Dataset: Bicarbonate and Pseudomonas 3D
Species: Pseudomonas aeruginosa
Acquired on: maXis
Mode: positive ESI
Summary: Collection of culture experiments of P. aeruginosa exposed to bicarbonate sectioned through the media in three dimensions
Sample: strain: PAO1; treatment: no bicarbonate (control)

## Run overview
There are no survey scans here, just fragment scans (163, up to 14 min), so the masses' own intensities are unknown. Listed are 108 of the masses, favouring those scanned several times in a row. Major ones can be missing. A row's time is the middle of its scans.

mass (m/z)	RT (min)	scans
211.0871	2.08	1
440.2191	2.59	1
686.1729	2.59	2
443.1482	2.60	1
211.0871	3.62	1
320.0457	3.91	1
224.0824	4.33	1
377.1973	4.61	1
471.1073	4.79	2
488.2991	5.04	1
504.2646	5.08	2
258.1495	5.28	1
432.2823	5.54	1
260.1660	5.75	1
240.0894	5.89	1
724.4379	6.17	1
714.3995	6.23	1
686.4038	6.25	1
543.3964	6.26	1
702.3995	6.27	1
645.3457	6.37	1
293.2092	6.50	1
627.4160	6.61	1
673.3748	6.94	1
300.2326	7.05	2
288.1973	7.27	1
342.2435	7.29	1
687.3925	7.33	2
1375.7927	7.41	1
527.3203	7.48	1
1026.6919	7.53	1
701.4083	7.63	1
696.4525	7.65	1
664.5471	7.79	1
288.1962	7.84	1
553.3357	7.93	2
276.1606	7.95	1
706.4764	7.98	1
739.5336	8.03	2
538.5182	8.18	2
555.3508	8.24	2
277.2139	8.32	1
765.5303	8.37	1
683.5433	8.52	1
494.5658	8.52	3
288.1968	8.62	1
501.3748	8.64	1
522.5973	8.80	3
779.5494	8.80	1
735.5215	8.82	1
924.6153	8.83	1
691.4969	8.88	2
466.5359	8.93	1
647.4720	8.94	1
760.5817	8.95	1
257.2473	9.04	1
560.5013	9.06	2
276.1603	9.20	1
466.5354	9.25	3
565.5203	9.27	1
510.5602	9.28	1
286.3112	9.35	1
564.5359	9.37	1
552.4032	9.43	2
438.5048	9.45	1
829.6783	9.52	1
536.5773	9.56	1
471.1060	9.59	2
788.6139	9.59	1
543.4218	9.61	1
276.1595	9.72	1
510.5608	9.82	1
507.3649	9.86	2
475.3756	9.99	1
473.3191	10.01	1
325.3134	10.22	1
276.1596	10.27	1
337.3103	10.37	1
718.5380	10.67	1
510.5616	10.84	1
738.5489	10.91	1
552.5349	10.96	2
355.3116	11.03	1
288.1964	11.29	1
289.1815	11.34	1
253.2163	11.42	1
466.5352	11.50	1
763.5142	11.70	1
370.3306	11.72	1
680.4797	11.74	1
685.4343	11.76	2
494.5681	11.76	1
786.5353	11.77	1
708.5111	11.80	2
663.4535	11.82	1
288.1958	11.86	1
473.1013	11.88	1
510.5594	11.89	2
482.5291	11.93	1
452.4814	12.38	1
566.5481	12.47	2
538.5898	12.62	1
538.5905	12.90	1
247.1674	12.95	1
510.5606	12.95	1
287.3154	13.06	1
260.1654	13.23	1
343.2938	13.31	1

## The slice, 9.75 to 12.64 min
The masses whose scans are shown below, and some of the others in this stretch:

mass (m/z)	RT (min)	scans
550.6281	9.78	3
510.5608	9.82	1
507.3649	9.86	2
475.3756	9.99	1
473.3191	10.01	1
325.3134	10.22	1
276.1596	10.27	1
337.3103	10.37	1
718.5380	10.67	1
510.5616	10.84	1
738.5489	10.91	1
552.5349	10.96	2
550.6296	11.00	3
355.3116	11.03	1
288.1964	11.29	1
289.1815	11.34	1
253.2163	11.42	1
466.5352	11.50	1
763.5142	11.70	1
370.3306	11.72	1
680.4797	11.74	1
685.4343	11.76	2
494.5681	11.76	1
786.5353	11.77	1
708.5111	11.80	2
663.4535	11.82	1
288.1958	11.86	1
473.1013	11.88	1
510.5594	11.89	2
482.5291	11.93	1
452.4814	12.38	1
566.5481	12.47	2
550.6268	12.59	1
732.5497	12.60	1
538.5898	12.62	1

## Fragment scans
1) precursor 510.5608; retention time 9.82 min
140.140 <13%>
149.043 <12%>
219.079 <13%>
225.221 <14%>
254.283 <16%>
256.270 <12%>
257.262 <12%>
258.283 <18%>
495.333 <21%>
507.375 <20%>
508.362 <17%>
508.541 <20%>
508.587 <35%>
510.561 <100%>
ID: Ion formula probably C34H72NO+. This scan alone may not settle the call. Some main peaks are unassigned, so the spectrum may be mixed.

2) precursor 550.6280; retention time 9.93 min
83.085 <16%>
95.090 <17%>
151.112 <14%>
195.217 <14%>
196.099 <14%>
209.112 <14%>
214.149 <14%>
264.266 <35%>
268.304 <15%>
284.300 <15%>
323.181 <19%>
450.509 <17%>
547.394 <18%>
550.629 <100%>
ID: Ion formula probably C38H80N+. Some main peaks are unassigned, so the spectrum may be mixed.

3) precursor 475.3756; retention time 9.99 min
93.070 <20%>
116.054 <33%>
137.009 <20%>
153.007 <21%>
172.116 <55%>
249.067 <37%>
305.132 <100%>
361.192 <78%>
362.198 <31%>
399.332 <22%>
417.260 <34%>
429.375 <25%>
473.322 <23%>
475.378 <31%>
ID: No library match. No formula scored well. Small ions: 93.070 C7H9+.

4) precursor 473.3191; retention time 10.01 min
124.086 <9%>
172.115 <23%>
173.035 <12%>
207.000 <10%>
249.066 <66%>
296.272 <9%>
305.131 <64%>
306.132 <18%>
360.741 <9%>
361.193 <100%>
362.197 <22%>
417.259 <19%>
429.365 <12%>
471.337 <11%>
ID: Ion formula probably C29H46O3P+. This scan alone may not settle the call.
Assigned peaks: 361.193 C21H30O3P+; 305.131 C17H22O3P+; 249.066 C13H14O3P+; 173.035 C7H10O3P+
Possible structures for C29H45O3P [M+H]+ (probability): CC(C)(C)c1ccc(OP(C)(=O)Oc2ccc(C(C)(C)C)cc2C(C)(C)C)c(C(C)(C)C)c1: 16%; bis(2,4-ditert-butylphenyl) methyl phosphite, COP(Oc1ccc(C(C)(C)C)cc1C(C)(C)C)Oc1ccc(C(C)(C)C)cc1C(C)(C)C: 9%; Cc1cc(C(C)(C)C)c(OP(O)Oc2ccc(C(C)(C)C)cc2C(C)(C)C)c(C(C)(C)C)c1: 7%; not listed: 68%

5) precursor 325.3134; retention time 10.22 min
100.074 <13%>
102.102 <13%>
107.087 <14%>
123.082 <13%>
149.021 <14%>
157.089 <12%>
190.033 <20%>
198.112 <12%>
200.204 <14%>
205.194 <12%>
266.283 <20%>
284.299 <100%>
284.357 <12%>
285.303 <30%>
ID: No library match. No formula scored well. Small ions: 107.087 C8H11+, 102.102 C4H12N3+.

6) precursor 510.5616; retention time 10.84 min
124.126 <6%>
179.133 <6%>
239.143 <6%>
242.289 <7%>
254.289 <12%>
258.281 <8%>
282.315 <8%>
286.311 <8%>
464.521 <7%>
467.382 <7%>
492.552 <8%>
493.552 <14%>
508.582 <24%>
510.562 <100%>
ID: Ion formula probably C34H72NO+. This scan alone may not settle the call.

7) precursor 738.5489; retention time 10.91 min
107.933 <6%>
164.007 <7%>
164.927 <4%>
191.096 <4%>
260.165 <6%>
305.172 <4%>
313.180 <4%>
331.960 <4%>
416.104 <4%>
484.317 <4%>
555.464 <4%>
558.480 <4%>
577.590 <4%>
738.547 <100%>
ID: Likely the lipid HexCer 34:1;O3 (C40H77NO9, [M+Na]+). This ion alone may not settle the call.
Assigned peaks: 738.547 precursor; 555.464 C33H63O6+; 313.180 C20H25O3+; 260.165 C16H22NO2+

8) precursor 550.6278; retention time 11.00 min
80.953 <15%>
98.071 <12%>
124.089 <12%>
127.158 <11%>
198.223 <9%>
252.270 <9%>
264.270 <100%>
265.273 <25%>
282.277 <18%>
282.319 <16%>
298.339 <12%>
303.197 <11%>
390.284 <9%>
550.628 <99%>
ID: Ion formula probably C38H80N+.

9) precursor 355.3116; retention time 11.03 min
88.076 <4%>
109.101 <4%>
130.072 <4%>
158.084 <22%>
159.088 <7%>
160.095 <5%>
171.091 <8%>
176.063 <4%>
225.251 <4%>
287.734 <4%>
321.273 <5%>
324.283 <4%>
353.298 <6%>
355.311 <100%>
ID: Ion formula probably C24H39N2+.

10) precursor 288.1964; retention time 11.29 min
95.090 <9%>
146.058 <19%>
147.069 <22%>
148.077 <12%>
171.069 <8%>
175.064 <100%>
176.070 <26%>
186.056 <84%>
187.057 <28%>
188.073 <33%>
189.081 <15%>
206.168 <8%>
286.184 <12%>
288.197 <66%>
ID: The ion is C18H26NO2+.

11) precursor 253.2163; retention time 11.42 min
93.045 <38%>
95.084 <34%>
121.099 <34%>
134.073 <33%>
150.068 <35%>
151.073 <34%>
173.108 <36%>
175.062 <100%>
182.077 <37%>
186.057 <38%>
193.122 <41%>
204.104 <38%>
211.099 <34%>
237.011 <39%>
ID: Ion formula probably C16H29O2+. Some main peaks are unassigned, so the spectrum may be mixed.

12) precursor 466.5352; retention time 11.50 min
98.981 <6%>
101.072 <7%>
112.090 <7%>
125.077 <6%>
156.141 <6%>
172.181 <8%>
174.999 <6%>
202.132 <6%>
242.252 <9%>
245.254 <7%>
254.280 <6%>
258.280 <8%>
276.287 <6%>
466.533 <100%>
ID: Ion formula probably C32H68N+.

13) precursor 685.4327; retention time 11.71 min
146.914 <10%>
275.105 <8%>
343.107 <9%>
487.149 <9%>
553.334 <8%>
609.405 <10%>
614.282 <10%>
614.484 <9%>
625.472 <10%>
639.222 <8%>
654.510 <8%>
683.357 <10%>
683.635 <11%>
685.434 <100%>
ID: Ion formula probably C42H63NaO4P+. This ion alone may not settle the call.

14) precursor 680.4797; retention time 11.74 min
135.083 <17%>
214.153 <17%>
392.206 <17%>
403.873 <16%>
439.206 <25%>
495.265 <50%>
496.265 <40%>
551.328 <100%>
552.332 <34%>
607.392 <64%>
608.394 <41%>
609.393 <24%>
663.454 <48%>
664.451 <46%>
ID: Ion formula probably C42H67NO4P+.
Assigned peaks: 664.451 C41H63NO4P+ loss of CH4; 663.454 C42H64O4P+ loss of NH3; 609.393 C37H56NO4P+•; 608.394 C38H57O4P+•; 607.392 C38H56O4P+ loss of C4H11N; 551.328 C34H48O4P+; 495.265 C30H40O4P+; 439.206 C26H32O4P+

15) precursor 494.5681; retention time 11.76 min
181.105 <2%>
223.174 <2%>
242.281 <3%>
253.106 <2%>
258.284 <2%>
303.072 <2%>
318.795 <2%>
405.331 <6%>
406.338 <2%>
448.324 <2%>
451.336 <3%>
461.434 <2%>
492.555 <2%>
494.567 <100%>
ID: Ion formula probably C34H72N+. This scan alone may not settle the call.

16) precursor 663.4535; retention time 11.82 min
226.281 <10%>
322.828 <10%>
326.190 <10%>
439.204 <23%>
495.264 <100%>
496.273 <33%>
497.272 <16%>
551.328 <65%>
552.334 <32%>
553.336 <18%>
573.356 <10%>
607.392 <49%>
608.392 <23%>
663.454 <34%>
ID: [M+H]+ of C42H63O4P; a weak lead is Tris(2,4-di-tert-butylphenyl)phosphate, CC(C)(C)c1ccc(OP(=O)(Oc2ccc(C(C)(C)C)cc2C(C)(C)C)Oc2ccc(C(C)(C)C)cc2C(C)(C)C)c(C(C)(C)C)c1 or something close to it. Class: Organic phosphoric acids and derivatives.
Assigned peaks: 663.454 precursor; 607.392 C38H56O4P+ loss of C4H8; 551.328 C34H48O4P+; 496.273 C30H41O4P+•; 495.264 C30H40O4P+; 439.204 C26H32O4P+
Possible structures for C42H63O4P [M+H]+ (probability): Tris(2,4-di-tert-butylphenyl)phosphate, CC(C)(C)c1ccc(OP(=O)(Oc2ccc(C(C)(C)C)cc2C(C)(C)C)Oc2ccc(C(C)(C)C)cc2C(C)(C)C)c(C(C)(C)C)c1: 49%; tris(2,6-ditert-butylphenyl) phosphate, CC(C)(C)c1cccc(C(C)(C)C)c1OP(=O)(Oc1c(C(C)(C)C)cccc1C(C)(C)C)Oc1c(C(C)(C)C)cccc1C(C)(C)C: 5%; not listed: 46%

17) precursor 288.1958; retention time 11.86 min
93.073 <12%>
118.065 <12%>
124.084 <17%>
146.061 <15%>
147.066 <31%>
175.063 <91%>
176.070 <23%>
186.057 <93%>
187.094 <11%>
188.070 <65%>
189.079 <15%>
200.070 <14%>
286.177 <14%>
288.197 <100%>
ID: The ion is C18H26NO2+.

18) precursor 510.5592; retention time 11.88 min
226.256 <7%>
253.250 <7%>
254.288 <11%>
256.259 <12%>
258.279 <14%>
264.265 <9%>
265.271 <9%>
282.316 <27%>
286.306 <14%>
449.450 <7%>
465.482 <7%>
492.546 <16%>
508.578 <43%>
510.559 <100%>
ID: The ion is C34H72NO+. This scan alone may not settle the call.

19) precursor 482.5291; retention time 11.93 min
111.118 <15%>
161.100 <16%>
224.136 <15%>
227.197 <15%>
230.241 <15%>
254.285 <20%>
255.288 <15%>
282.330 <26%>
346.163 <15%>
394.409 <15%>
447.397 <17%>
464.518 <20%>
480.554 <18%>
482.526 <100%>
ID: The ion is C32H68NO+. This scan alone may not settle the call. Some main peaks are unassigned, so the spectrum may be mixed.

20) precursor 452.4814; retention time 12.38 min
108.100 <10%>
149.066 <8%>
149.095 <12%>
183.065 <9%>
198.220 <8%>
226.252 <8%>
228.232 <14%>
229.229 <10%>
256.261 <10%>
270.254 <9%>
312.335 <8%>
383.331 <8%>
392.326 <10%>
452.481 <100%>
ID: Ion formula probably C30H62NO+. This scan alone may not settle the call.

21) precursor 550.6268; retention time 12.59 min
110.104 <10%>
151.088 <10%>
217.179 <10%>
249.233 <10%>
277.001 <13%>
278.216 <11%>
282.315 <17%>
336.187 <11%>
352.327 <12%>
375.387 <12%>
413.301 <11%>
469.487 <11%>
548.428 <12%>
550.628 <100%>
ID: Ion formula probably C38H80N+. This scan alone may not settle the call.

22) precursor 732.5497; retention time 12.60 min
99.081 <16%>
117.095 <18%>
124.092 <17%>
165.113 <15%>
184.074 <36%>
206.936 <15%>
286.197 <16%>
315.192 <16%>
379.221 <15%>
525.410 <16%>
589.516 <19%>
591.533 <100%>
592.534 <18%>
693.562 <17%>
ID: Ion formula probably C40H79NO8P+.

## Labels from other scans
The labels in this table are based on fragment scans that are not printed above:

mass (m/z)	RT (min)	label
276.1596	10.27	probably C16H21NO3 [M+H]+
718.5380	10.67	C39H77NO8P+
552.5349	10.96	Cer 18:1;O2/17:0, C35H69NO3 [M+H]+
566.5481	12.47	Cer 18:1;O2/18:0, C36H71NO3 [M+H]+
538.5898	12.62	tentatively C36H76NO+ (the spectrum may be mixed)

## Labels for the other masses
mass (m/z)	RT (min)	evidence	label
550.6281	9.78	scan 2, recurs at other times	tentatively C38H80N+ (the spectrum may be mixed) (perhaps background, or a peak's tail)
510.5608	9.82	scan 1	tentatively C34H72NO+ (the spectrum may be mixed)
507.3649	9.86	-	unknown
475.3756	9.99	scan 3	unknown
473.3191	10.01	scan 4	tentatively C29H46O3P+
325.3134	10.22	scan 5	unknown
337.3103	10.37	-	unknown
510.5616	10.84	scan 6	tentatively C34H72NO+
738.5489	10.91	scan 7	likely HexCer 34:1;O3, C40H77NO9 [M+Na]+
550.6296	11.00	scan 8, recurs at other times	tentatively C38H80N+ (perhaps background, or a peak's tail)
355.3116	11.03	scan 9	tentatively C24H39N2+
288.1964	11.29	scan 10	probably C18H26NO2+
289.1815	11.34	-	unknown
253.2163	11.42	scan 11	tentatively C16H29O2+ (the spectrum may be mixed)
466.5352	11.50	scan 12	tentatively C32H68N+
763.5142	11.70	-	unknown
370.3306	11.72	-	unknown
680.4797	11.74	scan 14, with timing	probably [M+NH4]+ of the molecule that gives 663.4535 (tentatively Tris(2,4-di-tert-butylphenyl)phosphate or an isomer), usually a lab contaminant
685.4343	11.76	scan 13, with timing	probably [M+Na]+ of the molecule that gives 663.4535 (tentatively Tris(2,4-di-tert-butylphenyl)phosphate or an isomer), usually a lab contaminant
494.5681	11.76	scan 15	tentatively C34H72N+
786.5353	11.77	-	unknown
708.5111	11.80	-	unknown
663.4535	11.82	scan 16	tentatively Tris(2,4-di-tert-butylphenyl)phosphate or an isomer, C42H63O4P [M+H]+, usually a lab contaminant
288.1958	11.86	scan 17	probably C18H26NO2+
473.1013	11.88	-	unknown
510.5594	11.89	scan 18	probably C34H72NO+
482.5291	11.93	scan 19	probably C32H68NO+ (the spectrum may be mixed)
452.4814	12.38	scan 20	tentatively C30H62NO+
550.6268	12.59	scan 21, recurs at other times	tentatively C38H80N+ (perhaps background, or a peak's tail)
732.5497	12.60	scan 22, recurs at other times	tentatively C40H79NO8P+ (perhaps background, or a peak's tail)

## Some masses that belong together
- At 11.82 min, 3 masses probably come from one molecule, tentatively Tris(2,4-di-tert-butylphenyl)phosphate or an isomer (C42H63O4P), usually a lab contaminant: 663.4535 [M+H]+, 685.4343 [M+Na]+ and 680.4797 [M+NH4]+.